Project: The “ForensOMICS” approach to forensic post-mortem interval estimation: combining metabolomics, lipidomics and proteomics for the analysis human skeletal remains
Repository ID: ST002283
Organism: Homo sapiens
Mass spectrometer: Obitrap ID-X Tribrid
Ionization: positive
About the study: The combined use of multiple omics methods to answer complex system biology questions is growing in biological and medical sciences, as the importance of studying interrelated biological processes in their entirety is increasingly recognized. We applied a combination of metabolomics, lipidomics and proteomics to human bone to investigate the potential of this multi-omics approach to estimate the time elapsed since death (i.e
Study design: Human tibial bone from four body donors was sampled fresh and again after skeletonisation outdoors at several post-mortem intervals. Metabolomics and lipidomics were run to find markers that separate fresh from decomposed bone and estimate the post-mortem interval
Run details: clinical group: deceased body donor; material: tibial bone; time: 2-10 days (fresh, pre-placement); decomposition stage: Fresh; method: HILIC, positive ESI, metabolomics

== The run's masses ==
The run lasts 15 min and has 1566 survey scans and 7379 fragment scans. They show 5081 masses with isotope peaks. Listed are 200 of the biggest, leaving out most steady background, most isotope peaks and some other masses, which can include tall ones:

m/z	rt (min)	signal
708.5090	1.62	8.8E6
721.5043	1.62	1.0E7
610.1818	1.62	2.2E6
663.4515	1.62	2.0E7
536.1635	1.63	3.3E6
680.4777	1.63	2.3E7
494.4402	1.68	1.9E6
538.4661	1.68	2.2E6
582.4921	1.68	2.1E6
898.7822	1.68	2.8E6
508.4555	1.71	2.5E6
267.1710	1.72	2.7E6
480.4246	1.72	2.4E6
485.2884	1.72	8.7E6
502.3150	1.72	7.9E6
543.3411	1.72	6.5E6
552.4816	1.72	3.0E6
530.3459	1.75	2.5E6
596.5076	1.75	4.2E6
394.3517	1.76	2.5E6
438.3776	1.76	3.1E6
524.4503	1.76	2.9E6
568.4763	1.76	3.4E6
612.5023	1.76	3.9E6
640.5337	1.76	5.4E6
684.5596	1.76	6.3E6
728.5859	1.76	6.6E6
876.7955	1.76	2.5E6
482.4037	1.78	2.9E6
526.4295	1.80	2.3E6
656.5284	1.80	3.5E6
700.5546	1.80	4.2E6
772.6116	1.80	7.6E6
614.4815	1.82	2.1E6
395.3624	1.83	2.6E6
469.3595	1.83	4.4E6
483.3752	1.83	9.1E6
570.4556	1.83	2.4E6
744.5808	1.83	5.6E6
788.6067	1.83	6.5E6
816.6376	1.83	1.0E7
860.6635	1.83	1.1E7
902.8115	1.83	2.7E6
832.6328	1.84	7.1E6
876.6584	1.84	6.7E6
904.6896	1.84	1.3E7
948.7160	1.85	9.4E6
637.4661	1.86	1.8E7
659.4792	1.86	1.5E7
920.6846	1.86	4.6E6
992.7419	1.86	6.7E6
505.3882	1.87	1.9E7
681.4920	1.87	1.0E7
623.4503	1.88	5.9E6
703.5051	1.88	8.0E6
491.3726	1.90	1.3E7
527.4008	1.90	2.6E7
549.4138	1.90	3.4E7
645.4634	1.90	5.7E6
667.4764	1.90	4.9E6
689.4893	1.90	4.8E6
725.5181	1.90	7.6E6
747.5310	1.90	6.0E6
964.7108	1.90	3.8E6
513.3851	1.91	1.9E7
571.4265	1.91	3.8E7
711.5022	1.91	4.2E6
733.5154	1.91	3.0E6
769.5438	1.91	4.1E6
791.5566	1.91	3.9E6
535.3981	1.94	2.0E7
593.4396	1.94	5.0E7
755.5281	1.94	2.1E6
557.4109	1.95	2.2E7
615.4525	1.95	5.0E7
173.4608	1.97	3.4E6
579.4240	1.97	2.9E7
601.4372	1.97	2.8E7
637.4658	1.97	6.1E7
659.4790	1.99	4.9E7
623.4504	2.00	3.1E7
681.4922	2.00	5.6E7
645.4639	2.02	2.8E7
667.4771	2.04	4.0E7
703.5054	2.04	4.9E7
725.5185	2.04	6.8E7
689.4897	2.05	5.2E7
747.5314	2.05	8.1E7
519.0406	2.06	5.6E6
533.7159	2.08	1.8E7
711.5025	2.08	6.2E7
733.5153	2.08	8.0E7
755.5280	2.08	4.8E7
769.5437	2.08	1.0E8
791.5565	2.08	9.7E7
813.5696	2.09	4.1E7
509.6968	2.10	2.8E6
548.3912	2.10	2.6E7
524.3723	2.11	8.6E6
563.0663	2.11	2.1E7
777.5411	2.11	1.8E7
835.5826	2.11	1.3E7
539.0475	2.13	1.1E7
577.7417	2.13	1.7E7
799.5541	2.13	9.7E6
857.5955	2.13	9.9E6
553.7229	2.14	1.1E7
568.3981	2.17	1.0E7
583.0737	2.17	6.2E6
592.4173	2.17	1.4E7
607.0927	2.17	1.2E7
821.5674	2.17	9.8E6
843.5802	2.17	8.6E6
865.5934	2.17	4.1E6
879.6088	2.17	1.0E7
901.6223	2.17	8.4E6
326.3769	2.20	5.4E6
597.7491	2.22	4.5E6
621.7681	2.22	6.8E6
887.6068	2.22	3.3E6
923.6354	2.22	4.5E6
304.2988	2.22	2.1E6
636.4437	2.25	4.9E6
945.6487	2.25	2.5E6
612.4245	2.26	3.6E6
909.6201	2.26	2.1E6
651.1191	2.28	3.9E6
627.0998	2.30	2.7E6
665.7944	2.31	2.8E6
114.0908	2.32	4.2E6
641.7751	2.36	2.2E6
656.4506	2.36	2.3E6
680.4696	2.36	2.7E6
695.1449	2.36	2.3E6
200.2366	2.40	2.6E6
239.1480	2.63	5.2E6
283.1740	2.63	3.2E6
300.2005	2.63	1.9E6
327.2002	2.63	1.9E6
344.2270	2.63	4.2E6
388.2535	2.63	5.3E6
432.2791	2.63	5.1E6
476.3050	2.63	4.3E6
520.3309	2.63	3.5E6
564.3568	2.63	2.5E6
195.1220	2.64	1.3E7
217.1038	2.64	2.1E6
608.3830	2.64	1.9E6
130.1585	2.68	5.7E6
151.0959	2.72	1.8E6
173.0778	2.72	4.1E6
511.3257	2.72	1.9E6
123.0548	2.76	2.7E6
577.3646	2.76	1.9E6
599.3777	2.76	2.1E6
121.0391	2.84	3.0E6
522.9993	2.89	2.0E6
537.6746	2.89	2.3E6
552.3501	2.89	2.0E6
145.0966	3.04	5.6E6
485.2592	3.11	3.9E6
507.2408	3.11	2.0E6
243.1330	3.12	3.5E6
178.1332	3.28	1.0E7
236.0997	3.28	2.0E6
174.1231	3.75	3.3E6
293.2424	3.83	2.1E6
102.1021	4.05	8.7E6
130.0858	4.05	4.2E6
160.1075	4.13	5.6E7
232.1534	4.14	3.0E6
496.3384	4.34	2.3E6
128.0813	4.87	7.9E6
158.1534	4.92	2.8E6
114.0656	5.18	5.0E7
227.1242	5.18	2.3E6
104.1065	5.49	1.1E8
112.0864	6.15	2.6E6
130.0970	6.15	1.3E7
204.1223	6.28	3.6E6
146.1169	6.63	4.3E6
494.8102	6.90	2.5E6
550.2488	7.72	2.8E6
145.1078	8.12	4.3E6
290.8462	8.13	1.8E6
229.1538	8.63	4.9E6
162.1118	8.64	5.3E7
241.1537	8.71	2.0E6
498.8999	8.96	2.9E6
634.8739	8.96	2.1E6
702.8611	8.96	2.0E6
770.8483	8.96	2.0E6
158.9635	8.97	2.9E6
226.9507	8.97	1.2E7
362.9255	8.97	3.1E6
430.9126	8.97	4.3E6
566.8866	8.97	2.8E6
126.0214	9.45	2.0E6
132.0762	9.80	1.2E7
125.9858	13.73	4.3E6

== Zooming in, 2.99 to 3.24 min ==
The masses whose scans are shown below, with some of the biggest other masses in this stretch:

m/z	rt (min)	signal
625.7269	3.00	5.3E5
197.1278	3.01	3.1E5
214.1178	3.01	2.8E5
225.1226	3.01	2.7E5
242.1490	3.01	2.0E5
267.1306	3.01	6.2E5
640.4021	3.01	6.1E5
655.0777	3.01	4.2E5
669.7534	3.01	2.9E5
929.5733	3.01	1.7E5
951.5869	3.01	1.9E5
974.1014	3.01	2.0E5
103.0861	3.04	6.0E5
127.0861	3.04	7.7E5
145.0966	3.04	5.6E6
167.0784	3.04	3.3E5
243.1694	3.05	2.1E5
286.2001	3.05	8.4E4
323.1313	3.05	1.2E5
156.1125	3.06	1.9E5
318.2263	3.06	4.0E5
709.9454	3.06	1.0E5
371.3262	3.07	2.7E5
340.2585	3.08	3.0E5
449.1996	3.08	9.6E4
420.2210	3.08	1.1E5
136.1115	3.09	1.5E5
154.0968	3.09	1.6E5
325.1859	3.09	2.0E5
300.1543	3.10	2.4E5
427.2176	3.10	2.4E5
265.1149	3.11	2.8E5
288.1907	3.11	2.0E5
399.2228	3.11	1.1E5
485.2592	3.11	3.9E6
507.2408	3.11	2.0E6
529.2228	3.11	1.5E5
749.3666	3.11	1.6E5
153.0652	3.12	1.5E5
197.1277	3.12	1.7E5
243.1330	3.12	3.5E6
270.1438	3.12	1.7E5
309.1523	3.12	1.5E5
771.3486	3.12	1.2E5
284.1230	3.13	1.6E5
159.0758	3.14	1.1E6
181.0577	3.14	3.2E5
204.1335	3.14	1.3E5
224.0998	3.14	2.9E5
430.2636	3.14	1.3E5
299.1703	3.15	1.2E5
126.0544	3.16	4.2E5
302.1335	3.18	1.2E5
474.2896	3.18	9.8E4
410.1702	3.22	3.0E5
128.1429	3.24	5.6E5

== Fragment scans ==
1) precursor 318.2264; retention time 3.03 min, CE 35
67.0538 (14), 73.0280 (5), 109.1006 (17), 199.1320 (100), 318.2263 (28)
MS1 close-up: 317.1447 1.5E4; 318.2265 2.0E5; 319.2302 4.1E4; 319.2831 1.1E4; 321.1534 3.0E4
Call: Level 4: C16H32NO5+.
Peak formulas, by exact mass:
  m/z 318.2263 precursor
  m/z 199.1320 C11H19O3+
  m/z 109.1006 C8H13+
  m/z 73.0280 C3H5O2+
  m/z 67.0538 C5H7+

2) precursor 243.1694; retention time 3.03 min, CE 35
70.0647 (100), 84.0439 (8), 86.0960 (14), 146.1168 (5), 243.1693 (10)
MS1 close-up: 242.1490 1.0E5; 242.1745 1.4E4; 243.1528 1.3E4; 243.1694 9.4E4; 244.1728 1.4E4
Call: Likely formula C12H22N2O3 ([M+H]+, ion C12H23N2O3+). Likely class: Carboxylic acids and derivatives.
Peak formulas, by exact mass:
  m/z 243.1693 precursor
  m/z 146.1168 C7H16NO2+ (loss of C5H7NO)
  m/z 86.0960 C5H12N+
  m/z 84.0439 C4H6NO+
  m/z 70.0647 C4H8N+

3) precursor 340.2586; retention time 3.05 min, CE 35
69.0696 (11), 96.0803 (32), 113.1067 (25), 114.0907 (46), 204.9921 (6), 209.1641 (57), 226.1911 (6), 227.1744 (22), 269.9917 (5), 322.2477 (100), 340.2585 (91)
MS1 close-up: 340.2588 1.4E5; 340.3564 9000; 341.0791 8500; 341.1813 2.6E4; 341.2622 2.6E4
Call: Likely O=C1CCCCCNC(=O)CCCCCNC(=O)CCCCCN1 (C18H33N3O3, [M+H]+). Likely class: Lactams.
Peak formulas, by exact mass:
  m/z 340.2585 precursor
  m/z 322.2477 C18H32N3O2+ (loss of H2O)
  m/z 227.1744 C12H23N2O2+
  m/z 209.1641 C12H21N2O+
  m/z 114.0907 C6H12NO+
  m/z 113.1067 C6H13N2+
  m/z 96.0803 C6H10N+
  m/z 69.0696 C5H9+
Ranked candidates for C18H33N3O3 [M+H]+:
  O=C1CCCCCNC(=O)CCCCCNC(=O)CCCCCN1: 75%
  something else: 25%

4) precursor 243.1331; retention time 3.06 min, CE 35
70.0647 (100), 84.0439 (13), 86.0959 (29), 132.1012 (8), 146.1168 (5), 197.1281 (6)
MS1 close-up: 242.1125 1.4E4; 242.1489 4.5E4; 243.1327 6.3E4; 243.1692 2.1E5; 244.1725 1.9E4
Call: Likely formula C11H18N2O4 ([M+H]+, ion C11H19N2O4+). Likely class: Carboxylic acids and derivatives.
Peak formulas, by exact mass:
  m/z 197.1281 C10H17N2O2+ (loss of CH2O2)
  m/z 146.1168 C7H16NO2+ (loss of C4H3NO2)
  m/z 132.1012 C6H14NO2+
  m/z 86.0959 C5H12N+
  m/z 84.0439 C4H6NO+
  m/z 70.0647 C4H8N+

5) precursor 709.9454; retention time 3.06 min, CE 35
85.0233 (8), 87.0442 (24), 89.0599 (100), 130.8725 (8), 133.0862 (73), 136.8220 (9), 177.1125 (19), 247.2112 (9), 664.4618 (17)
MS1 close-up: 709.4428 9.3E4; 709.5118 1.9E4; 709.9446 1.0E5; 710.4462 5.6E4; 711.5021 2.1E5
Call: Unknown. The spectrum may be mixed.

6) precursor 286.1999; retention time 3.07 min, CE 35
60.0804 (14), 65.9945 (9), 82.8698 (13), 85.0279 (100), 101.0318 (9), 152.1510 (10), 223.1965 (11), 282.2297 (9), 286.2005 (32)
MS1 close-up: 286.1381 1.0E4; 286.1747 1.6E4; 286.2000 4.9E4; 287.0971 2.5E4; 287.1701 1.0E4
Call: Ion formula probably C15H28NO4+. Likely class: Fatty Acyls.
Peak formulas, by exact mass:
  m/z 286.2005 precursor
  m/z 85.0279 C4H5O2+
  m/z 60.0804 C3H10N+

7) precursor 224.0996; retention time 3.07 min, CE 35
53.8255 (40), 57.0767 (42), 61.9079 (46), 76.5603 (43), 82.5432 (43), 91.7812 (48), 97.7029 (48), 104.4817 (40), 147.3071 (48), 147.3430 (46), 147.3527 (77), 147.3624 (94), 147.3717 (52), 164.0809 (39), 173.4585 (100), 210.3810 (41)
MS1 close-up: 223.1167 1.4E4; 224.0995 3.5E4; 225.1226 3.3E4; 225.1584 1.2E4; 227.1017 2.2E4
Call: Ion formula C8H15N3NaO3+; adduct and structure open. Another ion of the same compound would help confirm this. Some main peaks are unassigned, so the spectrum may be mixed.

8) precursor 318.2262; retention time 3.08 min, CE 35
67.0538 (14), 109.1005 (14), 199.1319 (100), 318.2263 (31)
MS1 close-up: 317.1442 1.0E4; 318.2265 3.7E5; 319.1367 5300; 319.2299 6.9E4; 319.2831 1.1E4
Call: Formula only (level 4): ion C16H32NO5+; adduct uncertain.
Peak formulas, by exact mass:
  m/z 318.2263 precursor
  m/z 199.1319 C11H19O3+
  m/z 109.1005 C8H13+
  m/z 67.0538 C5H7+

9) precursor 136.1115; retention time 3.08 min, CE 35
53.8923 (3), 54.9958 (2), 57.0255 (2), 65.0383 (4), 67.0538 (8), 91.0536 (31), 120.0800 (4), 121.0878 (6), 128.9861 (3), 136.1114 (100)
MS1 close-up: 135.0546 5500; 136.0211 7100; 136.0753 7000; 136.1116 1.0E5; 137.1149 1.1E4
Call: Ion formula C9H14N+; adduct and structure open. Likely class: Benzene and substituted derivatives.
Peak formulas, by exact mass:
  m/z 136.1114 precursor
  m/z 121.0878 C8H11N+•
  m/z 120.0800 C8H10N+ (loss of CH4)
  m/z 91.0536 C7H7+ (loss of C2H7N)
  m/z 67.0538 C5H7+ (loss of C4H7N)
  m/z 65.0383 C5H5+ (loss of C4H9N)

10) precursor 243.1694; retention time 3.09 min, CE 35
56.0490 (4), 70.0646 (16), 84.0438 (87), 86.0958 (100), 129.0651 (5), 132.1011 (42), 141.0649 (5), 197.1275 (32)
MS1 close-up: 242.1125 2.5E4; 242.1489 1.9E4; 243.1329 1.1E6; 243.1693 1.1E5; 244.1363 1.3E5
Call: Ion formula probably C12H23N2O3+. Likely class: Carboxylic acids and derivatives. The spectrum may be mixed.
Peak formulas, by exact mass:
  m/z 197.1275 C10H17N2O2+ (loss of C2H6O)
  m/z 141.0649 C6H9N2O2+
  m/z 132.1011 C6H14NO2+
  m/z 129.0651 C5H9N2O2+
  m/z 86.0958 C5H12N+
  m/z 84.0438 C4H6NO+
  m/z 70.0646 C4H8N+
  m/z 56.0490 C3H6N+

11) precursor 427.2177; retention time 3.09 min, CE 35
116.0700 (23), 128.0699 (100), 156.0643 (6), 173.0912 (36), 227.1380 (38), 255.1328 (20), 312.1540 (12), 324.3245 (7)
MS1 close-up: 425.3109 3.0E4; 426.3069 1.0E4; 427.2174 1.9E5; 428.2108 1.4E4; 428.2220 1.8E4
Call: Ion formula probably C19H31N4O7+.
Peak formulas, by exact mass:
  m/z 312.1540 C14H22N3O5+
  m/z 255.1328 C12H19N2O4+
  m/z 227.1380 C11H19N2O3+
  m/z 173.0912 C7H13N2O3+
  m/z 156.0643 C7H10NO3+
  m/z 128.0699 C6H10NO2+
  m/z 116.0700 C5H10NO2+

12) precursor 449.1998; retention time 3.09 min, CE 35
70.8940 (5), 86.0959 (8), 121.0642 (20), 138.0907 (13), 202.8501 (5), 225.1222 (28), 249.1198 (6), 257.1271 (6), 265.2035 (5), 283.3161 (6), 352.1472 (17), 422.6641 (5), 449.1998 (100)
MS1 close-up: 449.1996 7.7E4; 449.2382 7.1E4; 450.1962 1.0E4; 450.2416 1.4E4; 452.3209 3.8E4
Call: Unknown.

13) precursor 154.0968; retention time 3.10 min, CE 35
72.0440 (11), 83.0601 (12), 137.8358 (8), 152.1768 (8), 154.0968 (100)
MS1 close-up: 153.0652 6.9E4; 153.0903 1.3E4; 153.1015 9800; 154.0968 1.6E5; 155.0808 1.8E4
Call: Likely formula C7H11N3O ([M+H]+, ion C7H12N3O+).
Peak formulas, by exact mass:
  m/z 154.0968 precursor
  m/z 83.0601 C4H7N2+ (loss of C3H5NO)
  m/z 72.0440 C3H6NO+ (loss of C4H6N2)
Ranked candidates for C7H11N3O [M+H]+:
  3-(2-methylimidazol-1-yl)propanamide, Cc1nccn1CCC(N)=O: 12%
  something else: 88%

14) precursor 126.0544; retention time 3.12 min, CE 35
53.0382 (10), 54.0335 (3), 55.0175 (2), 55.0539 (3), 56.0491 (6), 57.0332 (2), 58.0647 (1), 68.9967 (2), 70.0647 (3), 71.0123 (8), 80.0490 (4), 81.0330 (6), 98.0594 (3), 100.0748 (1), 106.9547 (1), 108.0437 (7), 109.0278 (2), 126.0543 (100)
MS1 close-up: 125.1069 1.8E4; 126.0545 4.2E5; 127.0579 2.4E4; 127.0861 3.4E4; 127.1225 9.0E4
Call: Ion formula C6H8NO2+; adduct and structure open. Possibly formed in the source.
Peak formulas, by exact mass:
  m/z 126.0543 precursor
  m/z 109.0278 C6H5O2+ (loss of NH3)
  m/z 108.0437 C6H6NO+ (loss of H2O)
  m/z 98.0594 C5H8NO+ (loss of CO)
  m/z 81.0330 C5H5O+ (loss of CH3NO)
  m/z 80.0490 C5H6N+ (loss of CH2O2)
  m/z 71.0123 C3H3O2+ (loss of C3H5N)
  m/z 70.0647 C4H8N+ (loss of C2O2)
  m/z 68.9967 C3HO2+ (loss of C3H7N)
  m/z 57.0332 C3H5O+ (loss of C3H3NO)
  m/z 56.0491 C3H6N+ (loss of C3H2O2)
  m/z 55.0539 C4H7+ (loss of C2HNO2)
  m/z 55.0175 C3H3O+ (loss of C3H5NO)
  m/z 54.0335 C3H4N+ (loss of C3H4O2)
  m/z 53.0382 C4H5+ (loss of C2H3NO2)

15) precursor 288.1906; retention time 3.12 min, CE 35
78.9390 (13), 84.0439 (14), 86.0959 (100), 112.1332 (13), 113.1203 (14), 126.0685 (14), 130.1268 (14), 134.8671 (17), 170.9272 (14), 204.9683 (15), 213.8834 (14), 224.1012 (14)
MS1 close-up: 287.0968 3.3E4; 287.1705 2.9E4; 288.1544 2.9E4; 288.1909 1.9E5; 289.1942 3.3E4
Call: Ion formula probably C13H26N3O4+. This scan alone may not settle the call.

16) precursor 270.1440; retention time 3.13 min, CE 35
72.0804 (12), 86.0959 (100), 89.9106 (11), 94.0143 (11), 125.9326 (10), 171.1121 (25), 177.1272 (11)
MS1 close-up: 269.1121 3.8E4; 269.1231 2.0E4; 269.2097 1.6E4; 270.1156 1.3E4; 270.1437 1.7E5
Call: Ion formula probably C12H20N3O4+.
Peak formulas, by exact mass:
  m/z 171.1121 C8H15N2O2+ (loss of C4H5NO2)
  m/z 86.0959 C5H12N+
  m/z 72.0804 C4H10N+

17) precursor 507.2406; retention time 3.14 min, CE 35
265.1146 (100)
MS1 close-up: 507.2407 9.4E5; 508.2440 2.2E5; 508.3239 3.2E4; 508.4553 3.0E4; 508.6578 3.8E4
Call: Comes out with scan 4, and together they fit one molecule, C11H18N2O4, as [M+H]+ there and [2M+Na]+ here. That would make the ion C22H36N4NaO8+.
Peak formulas, by exact mass:
  m/z 265.1146 C11H18N2NaO4+

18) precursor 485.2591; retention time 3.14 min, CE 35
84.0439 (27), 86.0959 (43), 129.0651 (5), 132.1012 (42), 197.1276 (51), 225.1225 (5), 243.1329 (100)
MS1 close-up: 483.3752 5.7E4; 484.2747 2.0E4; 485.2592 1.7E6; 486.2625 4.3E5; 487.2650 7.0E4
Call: Comes out with scan 4, and the two masses fit one molecule, C11H18N2O4, as [M+H]+ there and [2M+H]+ here. The ion is then C22H37N4O8+.
Peak formulas, by exact mass:
  m/z 243.1329 C11H19N2O4+
  m/z 225.1225 C11H17N2O3+
  m/z 197.1276 C10H17N2O2+
  m/z 132.1012 C6H14NO2+
  m/z 129.0651 C5H9N2O2+
  m/z 86.0959 C5H12N+
  m/z 84.0439 C4H6NO+

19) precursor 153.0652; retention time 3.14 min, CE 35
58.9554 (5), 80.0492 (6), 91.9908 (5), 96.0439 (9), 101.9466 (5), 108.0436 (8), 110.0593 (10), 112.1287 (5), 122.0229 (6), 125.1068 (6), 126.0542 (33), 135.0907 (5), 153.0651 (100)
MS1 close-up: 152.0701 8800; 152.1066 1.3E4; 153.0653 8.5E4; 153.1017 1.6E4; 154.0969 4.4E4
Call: Likely N1-Methyl-2-pyridone-5-carboxamide, Cn1cc(C(N)=O)ccc1=O (C7H8N2O2, [M+H]+). Likely class: Pyridines and derivatives.
Peak formulas, by exact mass:
  m/z 153.0651 precursor
  m/z 126.0542 C6H8NO2+ (loss of HCN)
  m/z 122.0229 C6H4NO2+ (loss of CH5N)
  m/z 110.0593 C6H8NO+ (loss of HNCO)
  m/z 108.0436 C6H6NO+ (loss of CH3NO)
  m/z 96.0439 C5H6NO+ (loss of C2H3NO)
  m/z 80.0492 C5H6N+ (loss of C2H3NO2)
Ranked candidates for C7H8N2O2 [M+H]+:
  N1-Methyl-2-pyridone-5-carboxamide, Cn1cc(C(N)=O)ccc1=O: 86%
  1-methyl-4-oxopyridine-2-carboxamide, Cn1ccc(=O)cc1C(N)=O: 3%
  something else: 11%

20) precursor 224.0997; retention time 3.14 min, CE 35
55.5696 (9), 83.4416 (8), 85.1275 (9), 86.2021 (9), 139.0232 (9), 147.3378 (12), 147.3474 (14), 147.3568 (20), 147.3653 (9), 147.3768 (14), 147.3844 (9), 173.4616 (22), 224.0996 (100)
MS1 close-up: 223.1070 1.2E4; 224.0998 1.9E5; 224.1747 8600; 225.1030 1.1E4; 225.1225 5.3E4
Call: Ion formula C8H15N3NaO3+; adduct and structure open. Another ion of the same compound would help confirm this.

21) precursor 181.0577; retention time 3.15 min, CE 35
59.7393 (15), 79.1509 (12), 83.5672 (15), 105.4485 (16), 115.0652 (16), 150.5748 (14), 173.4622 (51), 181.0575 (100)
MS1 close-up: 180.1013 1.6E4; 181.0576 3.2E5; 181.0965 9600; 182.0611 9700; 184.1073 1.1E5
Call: Ion formula C6H10N2NaO3+; adduct and structure open. Another ion of the same compound would help confirm this. Some main peaks are unassigned, so the spectrum may be mixed.

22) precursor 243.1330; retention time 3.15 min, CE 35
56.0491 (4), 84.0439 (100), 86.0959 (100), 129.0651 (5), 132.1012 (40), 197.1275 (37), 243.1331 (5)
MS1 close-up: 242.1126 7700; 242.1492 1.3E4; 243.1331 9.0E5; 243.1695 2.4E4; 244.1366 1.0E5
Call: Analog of Pyroglutamylvaline (CC(C)C(NC(=O)C1CCC(=O)N1)C(=O)O); mass difference +14.0157, +CH2. (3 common, 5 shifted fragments) Likely C11H18N2O4, observed as [M+H]+. Probably one more CH2 (methylated form or homolog); the site is not known. Treat the relationship as a lead only.
Peak formulas, by exact mass:
  m/z 243.1331 precursor
  m/z 197.1275 C10H17N2O2+ (loss of CH2O2)
  m/z 132.1012 C6H14NO2+
  m/z 129.0651 C5H9N2O2+
  m/z 86.0959 C5H12N+
  m/z 84.0439 C4H6NO+
  m/z 56.0491 C3H6N+

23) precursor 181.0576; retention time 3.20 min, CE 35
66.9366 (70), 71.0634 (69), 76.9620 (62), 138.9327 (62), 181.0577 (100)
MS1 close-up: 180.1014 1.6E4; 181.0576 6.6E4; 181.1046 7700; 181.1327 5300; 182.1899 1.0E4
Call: Ion formula C6H10N2NaO3+; adduct and structure open. Another ion of the same compound would help confirm this. Some main peaks are unassigned, so the spectrum may be mixed.

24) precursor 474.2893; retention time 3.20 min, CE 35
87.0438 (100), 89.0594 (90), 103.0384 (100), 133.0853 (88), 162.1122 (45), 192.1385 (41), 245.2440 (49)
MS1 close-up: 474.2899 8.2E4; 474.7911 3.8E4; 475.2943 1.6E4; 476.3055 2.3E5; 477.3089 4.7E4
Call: Ion formula C20H44NO11+; adduct and structure open.
Peak formulas, by exact mass:
  m/z 162.1122 C7H16NO3+
  m/z 133.0853 C6H13O3+
  m/z 103.0384 C4H7O3+
  m/z 89.0594 C4H9O2+
  m/z 87.0438 C4H7O2+

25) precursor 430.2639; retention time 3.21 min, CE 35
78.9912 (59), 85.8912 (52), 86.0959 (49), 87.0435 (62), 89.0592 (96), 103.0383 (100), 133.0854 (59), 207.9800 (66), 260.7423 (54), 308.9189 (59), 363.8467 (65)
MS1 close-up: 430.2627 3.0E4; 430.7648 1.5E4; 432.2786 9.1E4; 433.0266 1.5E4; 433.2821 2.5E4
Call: Ion formula C18H40NO10+; adduct and structure open. This scan alone may not settle the call.
Peak formulas, by exact mass:
  m/z 133.0854 C6H13O3+
  m/z 103.0383 C4H7O3+
  m/z 89.0592 C4H9O2+
  m/z 87.0435 C4H7O2+

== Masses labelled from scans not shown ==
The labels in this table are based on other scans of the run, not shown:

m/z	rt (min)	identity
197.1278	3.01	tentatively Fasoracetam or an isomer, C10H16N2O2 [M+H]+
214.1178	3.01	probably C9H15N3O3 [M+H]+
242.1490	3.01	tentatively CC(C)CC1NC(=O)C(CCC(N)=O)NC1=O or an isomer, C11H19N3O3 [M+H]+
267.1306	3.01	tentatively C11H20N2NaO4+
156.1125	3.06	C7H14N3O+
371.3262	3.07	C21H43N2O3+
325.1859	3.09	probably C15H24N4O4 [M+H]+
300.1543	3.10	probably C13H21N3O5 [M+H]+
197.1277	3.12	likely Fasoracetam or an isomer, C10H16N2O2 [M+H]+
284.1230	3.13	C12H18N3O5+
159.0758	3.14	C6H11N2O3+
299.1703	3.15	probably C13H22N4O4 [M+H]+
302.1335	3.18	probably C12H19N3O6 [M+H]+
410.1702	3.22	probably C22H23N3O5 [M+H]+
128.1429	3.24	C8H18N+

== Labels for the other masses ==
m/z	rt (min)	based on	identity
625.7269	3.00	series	likely a PEG-type polymer or detergent, one of a series 44.026 Da apart in neutral mass
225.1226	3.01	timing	probably [M+H-NH3]+ of the molecule that gives 242.1490 (tentatively CC(C)CC1NC(=O)C(CCC(N)=O)NC1=O or an isomer)
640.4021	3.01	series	likely a PEG-type polymer or detergent, one of a series 44.026 Da apart in neutral mass
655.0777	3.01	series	likely a PEG-type polymer or detergent, one of a series 44.026 Da apart in neutral mass
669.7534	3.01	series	likely a PEG-type polymer or detergent, one of a series 44.026 Da apart in neutral mass
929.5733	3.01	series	likely a PEG-type polymer or detergent, one of a series 44.026 Da apart in neutral mass
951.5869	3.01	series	likely a PEG-type polymer or detergent, one of a series 44.026 Da apart in neutral mass
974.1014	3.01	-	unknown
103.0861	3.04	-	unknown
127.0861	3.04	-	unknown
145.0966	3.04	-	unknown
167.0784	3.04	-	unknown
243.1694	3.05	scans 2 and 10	probably C12H22N2O3 [M+H]+
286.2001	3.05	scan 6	tentatively C15H28NO4+
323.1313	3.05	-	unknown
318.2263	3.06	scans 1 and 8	C16H32NO5+
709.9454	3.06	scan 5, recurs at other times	unknown (perhaps background, or a peak's tail)
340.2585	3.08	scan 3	likely O=C1CCCCCNC(=O)CCCCCNC(=O)CCCCCN1, C18H33N3O3 [M+H]+, usually a lab contaminant
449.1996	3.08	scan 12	unknown
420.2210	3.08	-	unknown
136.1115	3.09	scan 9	C9H14N+
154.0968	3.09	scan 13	probably C7H11N3O [M+H]+
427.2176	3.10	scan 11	tentatively C19H31N4O7+
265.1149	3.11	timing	probably [M+Na]+ of the molecule that gives 243.1330 (C11H18N2O4)
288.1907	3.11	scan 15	tentatively C13H26N3O4+
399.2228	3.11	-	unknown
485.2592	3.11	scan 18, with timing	probably [2M+H]+ of the molecule that gives 243.1330 (C11H18N2O4)
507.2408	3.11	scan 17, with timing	probably [2M+Na]+ of the molecule that gives 243.1330 (C11H18N2O4)
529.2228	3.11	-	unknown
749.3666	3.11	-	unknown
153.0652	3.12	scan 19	likely N1-Methyl-2-pyridone-5-carboxamide, C7H8N2O2 [M+H]+
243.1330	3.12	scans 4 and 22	probably C11H18N2O4 [M+H]+
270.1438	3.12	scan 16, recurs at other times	tentatively C12H20N3O4+ (perhaps background, or a peak's tail)
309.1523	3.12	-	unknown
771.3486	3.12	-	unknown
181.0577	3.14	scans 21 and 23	probably C6H10N2NaO3+ (the spectrum may be mixed)
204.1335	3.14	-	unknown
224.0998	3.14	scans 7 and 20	probably C8H15N3NaO3+ (the spectrum may be mixed)
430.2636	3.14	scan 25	probably C18H40NO10+
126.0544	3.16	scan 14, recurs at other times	C6H8NO2+ (perhaps background, or a peak's tail)
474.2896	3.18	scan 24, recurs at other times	C20H44NO11+ (perhaps background, or a peak's tail)

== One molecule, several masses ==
- At 3.01 min, 2 masses probably come from one molecule, tentatively CC(C)CC1NC(=O)C(CCC(N)=O)NC1=O or an isomer (C11H19N3O3): 242.1490 [M+H]+ and 225.1226 [M+H-NH3]+.
- At 3.12 min, 4 masses probably come from one molecule, C11H18N2O4: 243.1330 [M+H]+, 265.1149 [M+Na]+, 485.2592 [2M+H]+ and 507.2408 [2M+Na]+.